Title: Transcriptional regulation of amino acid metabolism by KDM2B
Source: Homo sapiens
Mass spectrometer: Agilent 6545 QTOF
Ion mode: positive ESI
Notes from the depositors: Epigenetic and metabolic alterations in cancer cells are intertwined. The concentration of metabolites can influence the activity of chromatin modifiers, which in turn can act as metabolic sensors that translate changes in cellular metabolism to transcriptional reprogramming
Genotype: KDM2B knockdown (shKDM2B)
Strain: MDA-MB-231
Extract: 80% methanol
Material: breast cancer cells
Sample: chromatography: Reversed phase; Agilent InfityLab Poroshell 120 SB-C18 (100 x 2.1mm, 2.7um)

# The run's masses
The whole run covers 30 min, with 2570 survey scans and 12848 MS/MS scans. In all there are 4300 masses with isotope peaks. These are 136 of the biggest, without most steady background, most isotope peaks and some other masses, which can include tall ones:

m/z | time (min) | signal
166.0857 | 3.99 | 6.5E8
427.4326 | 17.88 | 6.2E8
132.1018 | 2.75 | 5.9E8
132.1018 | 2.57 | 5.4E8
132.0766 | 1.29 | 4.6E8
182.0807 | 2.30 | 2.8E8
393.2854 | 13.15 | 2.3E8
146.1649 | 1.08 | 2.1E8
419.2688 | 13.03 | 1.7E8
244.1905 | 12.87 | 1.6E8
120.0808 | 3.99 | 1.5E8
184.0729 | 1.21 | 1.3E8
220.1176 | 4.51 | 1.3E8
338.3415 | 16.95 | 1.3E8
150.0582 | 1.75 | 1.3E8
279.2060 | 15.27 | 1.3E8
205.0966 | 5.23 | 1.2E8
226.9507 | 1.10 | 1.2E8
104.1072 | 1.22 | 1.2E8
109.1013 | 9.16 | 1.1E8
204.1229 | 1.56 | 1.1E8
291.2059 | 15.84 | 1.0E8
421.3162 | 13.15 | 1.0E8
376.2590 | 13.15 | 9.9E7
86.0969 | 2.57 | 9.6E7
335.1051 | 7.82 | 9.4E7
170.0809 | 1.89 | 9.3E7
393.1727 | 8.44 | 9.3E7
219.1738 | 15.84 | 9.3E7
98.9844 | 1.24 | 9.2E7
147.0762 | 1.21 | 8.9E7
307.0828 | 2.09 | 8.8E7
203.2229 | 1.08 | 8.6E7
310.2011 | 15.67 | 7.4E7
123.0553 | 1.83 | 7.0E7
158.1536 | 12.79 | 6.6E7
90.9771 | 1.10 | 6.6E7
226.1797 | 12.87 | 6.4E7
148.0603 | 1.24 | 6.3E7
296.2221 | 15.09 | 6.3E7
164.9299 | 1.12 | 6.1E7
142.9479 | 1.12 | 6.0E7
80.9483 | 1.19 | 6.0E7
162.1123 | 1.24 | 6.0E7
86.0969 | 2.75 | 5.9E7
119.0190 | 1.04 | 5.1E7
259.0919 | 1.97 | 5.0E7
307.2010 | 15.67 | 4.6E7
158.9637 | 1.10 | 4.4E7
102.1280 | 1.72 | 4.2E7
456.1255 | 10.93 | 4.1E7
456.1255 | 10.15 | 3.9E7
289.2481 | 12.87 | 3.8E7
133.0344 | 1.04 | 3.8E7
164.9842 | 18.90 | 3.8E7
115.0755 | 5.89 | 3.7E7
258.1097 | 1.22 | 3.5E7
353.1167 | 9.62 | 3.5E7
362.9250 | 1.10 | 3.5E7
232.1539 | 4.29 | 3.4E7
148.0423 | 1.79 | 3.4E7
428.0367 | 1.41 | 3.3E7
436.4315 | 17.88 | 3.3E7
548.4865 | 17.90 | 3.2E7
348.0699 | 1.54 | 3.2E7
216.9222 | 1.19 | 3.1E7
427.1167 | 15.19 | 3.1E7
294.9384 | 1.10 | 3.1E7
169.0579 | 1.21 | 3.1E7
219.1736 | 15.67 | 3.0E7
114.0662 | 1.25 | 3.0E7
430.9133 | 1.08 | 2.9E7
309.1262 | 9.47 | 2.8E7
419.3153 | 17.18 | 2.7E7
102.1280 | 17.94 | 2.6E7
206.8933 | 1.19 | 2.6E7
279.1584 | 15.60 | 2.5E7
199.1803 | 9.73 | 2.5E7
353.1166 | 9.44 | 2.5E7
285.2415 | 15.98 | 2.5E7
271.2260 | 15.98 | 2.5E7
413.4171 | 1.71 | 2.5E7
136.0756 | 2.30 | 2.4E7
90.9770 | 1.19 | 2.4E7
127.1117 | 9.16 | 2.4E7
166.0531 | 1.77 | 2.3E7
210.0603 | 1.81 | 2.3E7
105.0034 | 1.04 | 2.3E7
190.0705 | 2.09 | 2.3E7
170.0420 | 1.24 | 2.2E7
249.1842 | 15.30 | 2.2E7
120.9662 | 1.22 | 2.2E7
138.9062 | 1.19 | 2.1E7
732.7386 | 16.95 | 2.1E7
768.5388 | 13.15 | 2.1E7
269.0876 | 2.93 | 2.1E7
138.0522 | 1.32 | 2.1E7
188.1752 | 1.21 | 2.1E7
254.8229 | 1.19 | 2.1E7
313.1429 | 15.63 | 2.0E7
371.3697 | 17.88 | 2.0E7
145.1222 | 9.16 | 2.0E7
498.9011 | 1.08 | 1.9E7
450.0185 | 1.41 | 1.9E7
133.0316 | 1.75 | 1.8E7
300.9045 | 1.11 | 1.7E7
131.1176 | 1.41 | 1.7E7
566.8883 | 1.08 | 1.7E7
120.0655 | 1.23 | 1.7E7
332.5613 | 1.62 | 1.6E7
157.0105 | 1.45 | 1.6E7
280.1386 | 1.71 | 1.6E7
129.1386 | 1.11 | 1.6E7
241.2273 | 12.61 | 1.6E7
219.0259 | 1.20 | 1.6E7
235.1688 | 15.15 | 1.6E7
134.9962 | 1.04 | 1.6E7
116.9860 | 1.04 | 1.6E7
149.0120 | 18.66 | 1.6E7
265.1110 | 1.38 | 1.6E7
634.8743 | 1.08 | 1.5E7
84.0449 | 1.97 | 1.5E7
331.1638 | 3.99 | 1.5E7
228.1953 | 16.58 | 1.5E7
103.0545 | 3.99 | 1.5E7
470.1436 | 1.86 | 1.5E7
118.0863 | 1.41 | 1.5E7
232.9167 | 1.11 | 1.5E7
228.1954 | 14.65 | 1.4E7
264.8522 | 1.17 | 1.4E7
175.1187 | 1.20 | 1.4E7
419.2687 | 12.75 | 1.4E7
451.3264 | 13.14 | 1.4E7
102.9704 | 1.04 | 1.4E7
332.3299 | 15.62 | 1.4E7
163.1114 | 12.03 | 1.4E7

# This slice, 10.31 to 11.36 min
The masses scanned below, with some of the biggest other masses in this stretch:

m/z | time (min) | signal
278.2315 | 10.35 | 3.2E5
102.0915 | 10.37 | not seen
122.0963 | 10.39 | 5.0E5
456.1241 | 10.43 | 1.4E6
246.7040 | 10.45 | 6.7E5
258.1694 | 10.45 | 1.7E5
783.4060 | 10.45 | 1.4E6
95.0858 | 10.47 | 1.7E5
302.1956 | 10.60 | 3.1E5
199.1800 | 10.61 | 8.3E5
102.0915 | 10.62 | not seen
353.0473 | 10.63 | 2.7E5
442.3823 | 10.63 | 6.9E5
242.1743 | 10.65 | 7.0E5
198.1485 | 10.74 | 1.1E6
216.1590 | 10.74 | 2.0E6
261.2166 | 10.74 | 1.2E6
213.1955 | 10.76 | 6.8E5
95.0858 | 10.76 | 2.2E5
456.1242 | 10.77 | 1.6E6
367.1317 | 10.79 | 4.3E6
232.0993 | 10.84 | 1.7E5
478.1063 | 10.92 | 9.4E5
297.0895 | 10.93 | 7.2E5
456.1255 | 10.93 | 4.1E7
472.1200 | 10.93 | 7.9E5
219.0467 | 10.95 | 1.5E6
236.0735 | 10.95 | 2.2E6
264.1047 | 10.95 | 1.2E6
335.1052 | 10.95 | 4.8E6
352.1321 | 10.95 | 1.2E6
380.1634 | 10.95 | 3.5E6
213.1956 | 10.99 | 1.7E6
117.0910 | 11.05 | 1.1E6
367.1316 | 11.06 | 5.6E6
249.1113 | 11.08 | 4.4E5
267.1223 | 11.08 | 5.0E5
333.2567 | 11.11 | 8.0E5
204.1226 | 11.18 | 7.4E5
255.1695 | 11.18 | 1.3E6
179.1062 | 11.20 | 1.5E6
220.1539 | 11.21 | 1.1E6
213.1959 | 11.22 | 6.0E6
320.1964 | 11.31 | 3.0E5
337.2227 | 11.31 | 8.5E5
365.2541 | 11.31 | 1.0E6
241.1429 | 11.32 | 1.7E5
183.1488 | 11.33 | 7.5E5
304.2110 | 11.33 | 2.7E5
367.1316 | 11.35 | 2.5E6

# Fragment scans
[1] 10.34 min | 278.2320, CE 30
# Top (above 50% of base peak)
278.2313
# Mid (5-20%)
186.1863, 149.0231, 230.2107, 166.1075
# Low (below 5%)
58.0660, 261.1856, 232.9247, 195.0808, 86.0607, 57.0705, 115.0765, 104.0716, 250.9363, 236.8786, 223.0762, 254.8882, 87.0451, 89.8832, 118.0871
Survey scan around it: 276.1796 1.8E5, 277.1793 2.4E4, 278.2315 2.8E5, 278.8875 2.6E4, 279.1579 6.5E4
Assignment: By mass alone: 118.0871 C5H12NO2+, 57.0705 C4H9+. Formula: undetermined. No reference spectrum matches.

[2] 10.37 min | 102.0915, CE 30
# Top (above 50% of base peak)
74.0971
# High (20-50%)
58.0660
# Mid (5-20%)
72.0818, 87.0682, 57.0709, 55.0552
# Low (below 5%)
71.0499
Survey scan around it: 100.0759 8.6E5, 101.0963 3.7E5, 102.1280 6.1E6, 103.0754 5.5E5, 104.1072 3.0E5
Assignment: Ion formula C5H12NO+; adduct and structure open.
Peak formulas, by exact mass:
  m/z 74.0971 C4H12N+ loss of CO
  m/z 72.0818 C4H10N+ loss of CH2O
  m/z 58.0660 C3H8N+ loss of C2H4O
  m/z 57.0709 C4H9+ loss of CH3NO
  m/z 55.0552 C4H7+ loss of CH5NO

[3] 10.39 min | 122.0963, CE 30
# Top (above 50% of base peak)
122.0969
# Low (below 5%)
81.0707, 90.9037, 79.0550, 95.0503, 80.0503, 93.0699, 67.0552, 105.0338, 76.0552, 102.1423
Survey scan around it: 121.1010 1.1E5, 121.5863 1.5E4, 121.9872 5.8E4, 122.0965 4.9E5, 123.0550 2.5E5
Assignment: Ion formula C8H12N+; adduct and structure open.
Peak formulas, by exact mass:
  m/z 122.0969 C8H12N+ precursor
  m/z 93.0699 C7H9+ loss of CH3N
  m/z 81.0707 C6H9+ loss of C2H3N
  m/z 80.0503 C5H6N+ loss of C3H6
  m/z 79.0550 C6H7+ loss of C2H5N
  m/z 67.0552 C5H7+ loss of C3H5N

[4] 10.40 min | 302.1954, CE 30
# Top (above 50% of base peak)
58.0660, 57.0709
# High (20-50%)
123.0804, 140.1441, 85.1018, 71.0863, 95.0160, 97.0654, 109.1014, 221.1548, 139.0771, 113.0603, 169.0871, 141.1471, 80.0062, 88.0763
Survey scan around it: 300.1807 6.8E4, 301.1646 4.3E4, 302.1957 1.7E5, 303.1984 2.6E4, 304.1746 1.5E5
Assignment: Ion formula C15H28NO5+; adduct and structure open.
Peak formulas, by exact mass:
  m/z 221.1548 C14H21O2+
  m/z 169.0871 C9H13O3+ loss of C6H15NO2
  m/z 123.0804 C8H11O+ loss of C7H17NO4
  m/z 113.0603 C6H9O2+ loss of C9H19NO3
  m/z 109.1014 C8H13+ loss of C7H15NO5
  m/z 97.0654 C6H9O+
  m/z 85.1018 C6H13+
  m/z 71.0863 C5H11+
  m/z 57.0709 C4H9+

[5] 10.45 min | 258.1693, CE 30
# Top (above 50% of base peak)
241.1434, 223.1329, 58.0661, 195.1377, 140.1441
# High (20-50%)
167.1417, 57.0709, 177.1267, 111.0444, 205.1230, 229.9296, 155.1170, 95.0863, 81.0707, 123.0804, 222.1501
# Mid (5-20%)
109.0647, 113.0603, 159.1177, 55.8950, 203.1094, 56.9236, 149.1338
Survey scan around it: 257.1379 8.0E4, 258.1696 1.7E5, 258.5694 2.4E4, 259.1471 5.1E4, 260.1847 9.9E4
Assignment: Ion formula C13H24NO4+; adduct and structure open.
Peak formulas, by exact mass:
  m/z 241.1434 C13H21O4+ loss of NH3
  m/z 223.1329 C13H19O3+ loss of H2O + NH3
  m/z 222.1501 C13H20NO2+ loss of 2 H2O
  m/z 205.1230 C13H17O2+ loss of 2 H2O + NH3
  m/z 195.1377 C12H19O2+ loss of CH5NO2
  m/z 159.1177 C12H15+
  m/z 149.1338 C11H17+ loss of C2H7NO4
  m/z 123.0804 C8H11O+ loss of C5H13NO3
  m/z 113.0603 C6H9O2+ loss of C7H15NO2
  m/z 111.0444 C6H7O2+ loss of C7H17NO2
  m/z 109.0647 C7H9O+ loss of C6H15NO3
  m/z 95.0863 C7H11+ loss of C6H13NO4
  m/z 81.0707 C6H9+ loss of C7H15NO4
  m/z 57.0709 C4H9+

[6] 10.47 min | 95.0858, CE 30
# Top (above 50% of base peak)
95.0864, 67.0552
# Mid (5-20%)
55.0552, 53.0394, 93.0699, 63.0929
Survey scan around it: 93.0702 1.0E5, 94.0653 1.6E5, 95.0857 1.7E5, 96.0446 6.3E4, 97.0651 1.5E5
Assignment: Ion formula C7H11+; adduct and structure open.
Peak formulas, by exact mass:
  m/z 95.0864 C7H11+ precursor
  m/z 67.0552 C5H7+ loss of C2H4
  m/z 55.0552 C4H7+ loss of C3H4
  m/z 53.0394 C4H5+ loss of C3H6

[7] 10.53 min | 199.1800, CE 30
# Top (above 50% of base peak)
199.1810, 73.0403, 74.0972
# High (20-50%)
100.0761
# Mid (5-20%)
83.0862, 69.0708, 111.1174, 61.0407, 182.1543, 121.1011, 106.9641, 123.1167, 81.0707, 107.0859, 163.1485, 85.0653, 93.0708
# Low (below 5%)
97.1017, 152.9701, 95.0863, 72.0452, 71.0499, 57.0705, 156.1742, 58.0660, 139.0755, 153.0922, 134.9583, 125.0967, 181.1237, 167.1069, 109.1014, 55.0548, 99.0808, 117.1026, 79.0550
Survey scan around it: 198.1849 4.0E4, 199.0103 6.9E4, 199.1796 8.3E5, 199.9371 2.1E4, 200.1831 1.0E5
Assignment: Likely formula C11H22N2O ([M+H]+, ion C11H23N2O+).
Peak formulas, by exact mass:
  m/z 199.1810 C11H23N2O+ precursor
  m/z 182.1543 C11H20NO+ loss of NH3
  m/z 156.1742 C10H22N+ loss of HNCO
  m/z 125.0967 C8H13O+ loss of C3H10N2
  m/z 123.1167 C9H15+ loss of C2H8N2O
  m/z 121.1011 C9H13+
  m/z 111.1174 C8H15+ loss of C3H8N2O
  m/z 107.0859 C8H11+
  m/z 100.0761 C5H10NO+ loss of C6H13N
  m/z 97.1017 C7H13+ loss of C4H10N2O
  m/z 95.0863 C7H11+ loss of C4H12N2O
  m/z 93.0708 C7H9+
  m/z 85.0653 C5H9O+ loss of C6H14N2
  m/z 83.0862 C6H11+ loss of C5H12N2O
  m/z 81.0707 C6H9+ loss of C5H14N2O
  m/z 74.0972 C4H12N+ loss of C7H11NO
  m/z 73.0403 C2H5N2O+ loss of C9H18
  m/z 72.0452 C3H6NO+ loss of C8H17N
  m/z 71.0499 C4H7O+ loss of C7H16N2
  m/z 69.0708 C5H9+ loss of C6H14N2O
  m/z 58.0660 C3H8N+ loss of C8H15NO
  m/z 57.0705 C4H9+ loss of C7H14N2O
Possible structures for C11H22N2O [M+H]+ (probability):
  3-cyclohexyl-1,1-diethylurea, CCN(CC)C(=O)NC1CCCCC1, p=0.10
  other, p=0.90

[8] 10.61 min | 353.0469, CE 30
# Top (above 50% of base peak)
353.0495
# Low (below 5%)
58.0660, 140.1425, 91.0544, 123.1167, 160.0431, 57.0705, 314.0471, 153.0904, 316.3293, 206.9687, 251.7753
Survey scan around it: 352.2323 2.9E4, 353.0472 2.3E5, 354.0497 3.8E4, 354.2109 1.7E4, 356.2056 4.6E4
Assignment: By mass alone: 123.1167 C9H15+, 91.0544 C7H7+, 57.0705 C4H9+. Formula: undetermined. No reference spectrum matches.

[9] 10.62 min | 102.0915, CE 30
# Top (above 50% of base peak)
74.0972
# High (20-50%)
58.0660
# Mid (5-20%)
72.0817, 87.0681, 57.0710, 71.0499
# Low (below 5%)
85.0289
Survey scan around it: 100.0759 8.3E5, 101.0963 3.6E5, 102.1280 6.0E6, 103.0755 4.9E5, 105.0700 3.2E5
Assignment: Ion formula C5H12NO+; adduct and structure open.
Peak formulas, by exact mass:
  m/z 74.0972 C4H12N+ loss of CO
  m/z 72.0817 C4H10N+ loss of CH2O
  m/z 71.0499 C4H7O+ loss of CH5N
  m/z 58.0660 C3H8N+ loss of C2H4O
  m/z 57.0710 C4H9+ loss of CH3NO

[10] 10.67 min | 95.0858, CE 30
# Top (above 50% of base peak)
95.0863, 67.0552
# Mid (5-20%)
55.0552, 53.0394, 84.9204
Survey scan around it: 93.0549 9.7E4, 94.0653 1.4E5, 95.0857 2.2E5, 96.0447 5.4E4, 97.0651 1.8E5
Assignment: Ion formula C7H11+; adduct and structure open.
Peak formulas, by exact mass:
  m/z 95.0863 C7H11+ precursor
  m/z 67.0552 C5H7+ loss of C2H4
  m/z 55.0552 C4H7+ loss of C3H4
  m/z 53.0394 C4H5+ loss of C3H6

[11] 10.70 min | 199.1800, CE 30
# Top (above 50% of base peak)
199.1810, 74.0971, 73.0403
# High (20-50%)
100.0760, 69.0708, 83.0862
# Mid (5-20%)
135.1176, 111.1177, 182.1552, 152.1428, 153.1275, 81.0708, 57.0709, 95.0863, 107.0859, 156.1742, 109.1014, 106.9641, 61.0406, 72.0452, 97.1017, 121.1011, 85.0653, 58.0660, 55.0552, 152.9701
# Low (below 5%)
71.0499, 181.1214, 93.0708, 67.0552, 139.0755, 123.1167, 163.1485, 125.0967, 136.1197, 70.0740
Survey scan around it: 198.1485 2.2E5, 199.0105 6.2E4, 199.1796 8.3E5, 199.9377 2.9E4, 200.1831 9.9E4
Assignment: Likely formula C11H22N2O ([M+H]+, ion C11H23N2O+).
Peak formulas, by exact mass:
  m/z 199.1810 C11H23N2O+ precursor
  m/z 182.1552 C11H20NO+ loss of NH3
  m/z 156.1742 C10H22N+ loss of HNCO
  m/z 153.1275 C10H17O+ loss of CH6N2
  m/z 135.1176 C10H15+
  m/z 125.0967 C8H13O+ loss of C3H10N2
  m/z 123.1167 C9H15+ loss of C2H8N2O
  m/z 121.1011 C9H13+
  m/z 111.1177 C8H15+ loss of C3H8N2O
  m/z 109.1014 C8H13+ loss of C3H10N2O
  m/z 107.0859 C8H11+
  m/z 100.0760 C5H10NO+ loss of C6H13N
  m/z 97.1017 C7H13+ loss of C4H10N2O
  m/z 95.0863 C7H11+ loss of C4H12N2O
  m/z 93.0708 C7H9+
  m/z 85.0653 C5H9O+ loss of C6H14N2
  m/z 83.0862 C6H11+ loss of C5H12N2O
  m/z 81.0708 C6H9+ loss of C5H14N2O
  m/z 74.0971 C4H12N+ loss of C7H11NO
  m/z 73.0403 C2H5N2O+ loss of C9H18
  m/z 72.0452 C3H6NO+ loss of C8H17N
  m/z 71.0499 C4H7O+ loss of C7H16N2
  m/z 69.0708 C5H9+ loss of C6H14N2O
  m/z 67.0552 C5H7+ loss of C6H16N2O
  m/z 58.0660 C3H8N+ loss of C8H15NO
  m/z 57.0709 C4H9+ loss of C7H14N2O
  m/z 55.0552 C4H7+ loss of C7H16N2O
Possible structures for C11H22N2O [M+H]+ (probability):
  3-cyclohexyl-1,1-diethylurea, CCN(CC)C(=O)NC1CCCCC1, p=0.10
  other, p=0.90

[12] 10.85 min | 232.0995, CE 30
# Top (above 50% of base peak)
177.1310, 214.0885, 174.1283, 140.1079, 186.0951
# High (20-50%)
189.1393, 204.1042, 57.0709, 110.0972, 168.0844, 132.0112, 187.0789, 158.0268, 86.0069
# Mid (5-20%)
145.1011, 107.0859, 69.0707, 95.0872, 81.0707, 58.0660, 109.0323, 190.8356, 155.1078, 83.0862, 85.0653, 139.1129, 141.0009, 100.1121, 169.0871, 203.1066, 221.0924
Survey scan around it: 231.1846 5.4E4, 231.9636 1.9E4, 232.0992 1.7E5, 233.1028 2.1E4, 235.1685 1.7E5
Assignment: Best ion formula, uncertain: C10H18NO3S+.
Peak formulas, by exact mass:
  m/z 187.0789 C9H15O2S+ loss of CH3NO
  m/z 186.0951 C9H16NOS+ loss of CH2O2
  m/z 168.0844 C9H14NS+ loss of CH2O2 + H2O
  m/z 158.0268 C6H8NO2S+ loss of C4H10O
  m/z 155.1078 C9H15O2+ loss of CH3NOS
  m/z 140.1079 C8H14NO+ loss of C2H4O2S
  m/z 139.1129 C9H15O+ loss of CH3NO2S
  m/z 132.0112 C4H6NO2S+ loss of C6H12O
  m/z 110.0972 C7H12N+ loss of C3H6O3S
  m/z 109.0323 C3H9O2S+ loss of C7H9NO
  m/z 107.0859 C8H11+ loss of C2H7NO3S
  m/z 100.1121 C6H14N+ loss of C4H4O3S
  m/z 86.0069 C3H4NS+ loss of C7H14O3
  m/z 85.0653 C5H9O+ loss of C5H9NO2S
  m/z 83.0862 C6H11+ loss of C4H7NO3S
  m/z 81.0707 C6H9+ loss of C4H9NO3S
  m/z 69.0707 C5H9+ loss of C5H9NO3S
  m/z 58.0660 C3H8N+ loss of C7H10O3S
  m/z 57.0709 C4H9+ loss of C6H9NO3S
Possible structures for C10H17NO3S [M+H]+ (probability):
  CCCCCC(=O)C1NC(C(=O)O)CS1 (in silico), p=0.15
  other, p=0.85

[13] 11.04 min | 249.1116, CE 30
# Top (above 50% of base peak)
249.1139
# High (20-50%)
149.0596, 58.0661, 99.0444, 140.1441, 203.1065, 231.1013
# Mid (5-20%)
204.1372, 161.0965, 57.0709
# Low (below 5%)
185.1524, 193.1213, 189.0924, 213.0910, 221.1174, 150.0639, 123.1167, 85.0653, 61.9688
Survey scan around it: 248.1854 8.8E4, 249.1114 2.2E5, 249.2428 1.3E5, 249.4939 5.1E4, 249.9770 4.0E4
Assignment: Ion formula C14H17O4+; adduct and structure open.
Peak formulas, by exact mass:
  m/z 249.1139 C14H17O4+ precursor
  m/z 221.1174 C13H17O3+ loss of CO
  m/z 213.0910 C14H13O2+ loss of 2 H2O
  m/z 203.1065 C13H15O2+ loss of CH2O2
  m/z 189.0924 C12H13O2+ loss of C2H4O2
  m/z 161.0965 C11H13O+ loss of C3H4O3
  m/z 149.0596 C9H9O2+ loss of C5H8O2
  m/z 99.0444 C5H7O2+ loss of C9H10O2
  m/z 57.0709 C4H9+ loss of C10H8O4

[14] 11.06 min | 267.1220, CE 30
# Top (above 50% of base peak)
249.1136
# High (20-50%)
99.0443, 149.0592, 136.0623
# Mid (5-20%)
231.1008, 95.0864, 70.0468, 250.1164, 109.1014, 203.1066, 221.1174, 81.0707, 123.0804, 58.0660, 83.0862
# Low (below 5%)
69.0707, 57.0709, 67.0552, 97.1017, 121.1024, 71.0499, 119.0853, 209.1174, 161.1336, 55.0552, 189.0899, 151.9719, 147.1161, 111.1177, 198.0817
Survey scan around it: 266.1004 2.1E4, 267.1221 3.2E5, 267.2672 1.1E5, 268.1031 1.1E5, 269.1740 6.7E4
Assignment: Likely formula C14H18O5 ([M+H]+, ion C14H19O5+).
Peak formulas, by exact mass:
  m/z 249.1136 C14H17O4+ loss of H2O
  m/z 221.1174 C13H17O3+ loss of CH2O2
  m/z 203.1066 C13H15O2+ loss of CH2O2 + H2O
  m/z 149.0592 C9H9O2+ loss of C5H10O3
  m/z 123.0804 C8H11O+ loss of C6H8O4
  m/z 109.1014 C8H13+ loss of C6H6O5
  m/z 99.0443 C5H7O2+ loss of C9H12O3
  m/z 95.0864 C7H11+ loss of C7H8O5
  m/z 83.0862 C6H11+ loss of C8H8O5
  m/z 81.0707 C6H9+ loss of C8H10O5
  m/z 69.0707 C5H9+ loss of C9H10O5

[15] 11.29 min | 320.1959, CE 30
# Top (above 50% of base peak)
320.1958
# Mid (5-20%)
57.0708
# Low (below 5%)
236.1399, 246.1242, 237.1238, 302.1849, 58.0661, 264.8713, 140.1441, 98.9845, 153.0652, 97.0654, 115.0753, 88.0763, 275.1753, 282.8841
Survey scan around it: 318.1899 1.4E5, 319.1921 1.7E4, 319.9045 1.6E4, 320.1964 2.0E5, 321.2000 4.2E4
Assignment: By mass alone: 140.1441 C9H18N+, 97.0654 C6H9O+, 88.0763 C4H10NO+. Formula: undetermined. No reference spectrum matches.

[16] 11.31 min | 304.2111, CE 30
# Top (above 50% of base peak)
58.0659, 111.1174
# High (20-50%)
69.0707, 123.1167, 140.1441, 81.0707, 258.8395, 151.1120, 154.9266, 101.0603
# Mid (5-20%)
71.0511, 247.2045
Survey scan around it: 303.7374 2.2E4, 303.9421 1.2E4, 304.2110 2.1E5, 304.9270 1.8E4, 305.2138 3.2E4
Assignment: Best ion formula, uncertain: C15H30NO5+.
Peak formulas, by exact mass:
  m/z 151.1120 C10H15O+
  m/z 140.1441 C9H18N+ loss of C6H12O5
  m/z 123.1167 C9H15+ loss of C6H15NO5
  m/z 111.1174 C8H15+ loss of C7H15NO5
  m/z 101.0603 C5H9O2+
  m/z 81.0707 C6H9+
  m/z 69.0707 C5H9+
  m/z 58.0659 C3H8N+

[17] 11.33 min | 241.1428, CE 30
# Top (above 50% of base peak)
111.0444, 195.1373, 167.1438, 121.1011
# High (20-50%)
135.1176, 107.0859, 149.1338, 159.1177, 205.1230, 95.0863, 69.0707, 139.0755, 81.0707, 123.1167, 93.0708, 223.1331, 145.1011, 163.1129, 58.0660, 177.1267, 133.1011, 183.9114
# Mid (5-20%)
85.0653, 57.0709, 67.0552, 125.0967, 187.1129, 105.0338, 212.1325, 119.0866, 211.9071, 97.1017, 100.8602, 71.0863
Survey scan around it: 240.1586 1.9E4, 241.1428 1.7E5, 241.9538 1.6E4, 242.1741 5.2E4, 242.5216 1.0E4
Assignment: Ion formula C13H21O4+; adduct and structure open.
Peak formulas, by exact mass:
  m/z 223.1331 C13H19O3+ loss of H2O
  m/z 205.1230 C13H17O2+ loss of 2 H2O
  m/z 187.1129 C13H15O+ loss of 3 H2O
  m/z 167.1438 C11H19O+ loss of C2H2O3
  m/z 163.1129 C11H15O+ loss of C2H6O3
  m/z 159.1177 C12H15+
  m/z 149.1338 C11H17+ loss of C2H4O4
  m/z 145.1011 C11H13+
  m/z 139.0755 C8H11O2+ loss of C5H10O2
  m/z 135.1176 C10H15+ loss of C3H6O4
  m/z 133.1011 C10H13+ loss of C3H8O4
  m/z 125.0967 C8H13O+ loss of C5H8O3
  m/z 123.1167 C9H15+ loss of C4H6O4
  m/z 121.1011 C9H13+ loss of C4H8O4
  m/z 119.0866 C9H11+ loss of C4H10O4
  m/z 111.0444 C6H7O2+ loss of C7H14O2
  m/z 107.0859 C8H11+ loss of C5H10O4
  m/z 105.0338 C7H5O+
  m/z 97.1017 C7H13+ loss of C6H8O4
  m/z 95.0863 C7H11+ loss of C6H10O4
  m/z 93.0708 C7H9+ loss of C6H12O4
  m/z 85.0653 C5H9O+ loss of C8H12O3
  m/z 81.0707 C6H9+ loss of C7H12O4
  m/z 71.0863 C5H11+ loss of C8H10O4
  m/z 69.0707 C5H9+ loss of C8H12O4
  m/z 67.0552 C5H7+ loss of C8H14O4
  m/z 57.0709 C4H9+ loss of C9H12O4

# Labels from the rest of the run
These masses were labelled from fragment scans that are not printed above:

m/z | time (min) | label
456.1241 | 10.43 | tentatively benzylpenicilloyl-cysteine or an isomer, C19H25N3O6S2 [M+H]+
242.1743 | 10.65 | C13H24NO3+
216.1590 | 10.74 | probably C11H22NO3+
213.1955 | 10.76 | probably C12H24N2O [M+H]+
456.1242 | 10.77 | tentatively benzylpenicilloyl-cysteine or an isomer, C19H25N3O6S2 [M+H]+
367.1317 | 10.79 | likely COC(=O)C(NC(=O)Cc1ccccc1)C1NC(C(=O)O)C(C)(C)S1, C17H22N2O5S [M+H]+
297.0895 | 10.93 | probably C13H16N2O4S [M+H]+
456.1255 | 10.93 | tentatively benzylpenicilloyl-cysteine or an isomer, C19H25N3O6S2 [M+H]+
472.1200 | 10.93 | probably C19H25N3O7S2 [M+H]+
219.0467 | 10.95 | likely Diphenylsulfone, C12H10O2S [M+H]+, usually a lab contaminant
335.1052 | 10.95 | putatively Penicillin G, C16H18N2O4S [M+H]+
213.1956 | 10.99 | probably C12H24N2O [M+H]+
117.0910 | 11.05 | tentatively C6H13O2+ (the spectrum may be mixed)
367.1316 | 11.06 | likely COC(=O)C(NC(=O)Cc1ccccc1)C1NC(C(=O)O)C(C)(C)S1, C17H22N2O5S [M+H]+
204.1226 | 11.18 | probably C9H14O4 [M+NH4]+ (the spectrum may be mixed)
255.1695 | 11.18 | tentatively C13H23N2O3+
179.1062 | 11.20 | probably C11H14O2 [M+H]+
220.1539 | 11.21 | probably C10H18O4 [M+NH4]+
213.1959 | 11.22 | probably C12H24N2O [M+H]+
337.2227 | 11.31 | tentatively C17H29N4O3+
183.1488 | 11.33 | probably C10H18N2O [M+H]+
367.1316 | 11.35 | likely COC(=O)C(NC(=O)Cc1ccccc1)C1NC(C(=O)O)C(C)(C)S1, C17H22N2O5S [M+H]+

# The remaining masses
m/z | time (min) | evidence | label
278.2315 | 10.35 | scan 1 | unknown
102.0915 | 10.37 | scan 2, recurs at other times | C5H12NO+ (not in the survey scan, so doubtful) (perhaps background, or a peak's tail)
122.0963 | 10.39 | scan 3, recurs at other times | C8H12N+ (perhaps background, or a peak's tail)
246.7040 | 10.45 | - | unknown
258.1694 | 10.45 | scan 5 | C13H24NO4+
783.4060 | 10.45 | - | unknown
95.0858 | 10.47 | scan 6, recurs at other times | C7H11+ (perhaps background, or a peak's tail)
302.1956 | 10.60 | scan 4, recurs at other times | C15H28NO5+ (perhaps background, or a peak's tail)
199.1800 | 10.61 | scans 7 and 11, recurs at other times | probably C11H22N2O [M+H]+ (perhaps background, or a peak's tail)
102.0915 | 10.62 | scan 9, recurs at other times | C5H12NO+ (not in the survey scan, so doubtful) (perhaps background, or a peak's tail)
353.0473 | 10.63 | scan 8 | unknown
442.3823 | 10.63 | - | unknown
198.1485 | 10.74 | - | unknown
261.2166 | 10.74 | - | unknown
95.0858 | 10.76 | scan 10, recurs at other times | C7H11+ (perhaps background, or a peak's tail)
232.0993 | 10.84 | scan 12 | tentatively C10H18NO3S+
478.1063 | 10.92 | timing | probably [M+Na]+ of the molecule that gives 456.1255 (tentatively benzylpenicilloyl-cysteine or an isomer)
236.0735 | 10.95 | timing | probably [M+NH4]+ of the molecule that gives 219.0467 (likely Diphenylsulfone), usually a lab contaminant
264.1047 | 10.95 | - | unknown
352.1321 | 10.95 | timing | probably [M+NH4]+ of the molecule that gives 335.1052 (putatively Penicillin G)
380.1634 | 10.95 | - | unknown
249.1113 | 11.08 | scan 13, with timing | probably [M+H-H2O]+ of the molecule that gives 267.1223 (C14H18O5)
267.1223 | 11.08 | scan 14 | probably C14H18O5 [M+H]+
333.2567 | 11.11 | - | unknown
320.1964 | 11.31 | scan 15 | unknown
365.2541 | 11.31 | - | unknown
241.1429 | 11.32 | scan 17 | C13H21O4+
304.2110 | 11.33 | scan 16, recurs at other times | tentatively C15H30NO5+ (perhaps background, or a peak's tail)

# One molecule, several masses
- At 10.93 min, 2 masses probably come from one molecule, tentatively benzylpenicilloyl-cysteine or an isomer (C19H25N3O6S2): 456.1255 [M+H]+ and 478.1063 [M+Na]+.
- At 10.95 min, 2 masses probably come from one molecule, putatively Penicillin G (C16H18N2O4S): 335.1052 [M+H]+ and 352.1321 [M+NH4]+.
- At 10.95 min, 2 masses probably come from one molecule, likely Diphenylsulfone (C12H10O2S), usually a lab contaminant: 219.0467 [M+H]+ and 236.0735 [M+NH4]+.
- At 11.08 min, 2 masses probably come from one molecule, C14H18O5: 267.1223 [M+H]+ and 249.1113 [M+H-H2O]+.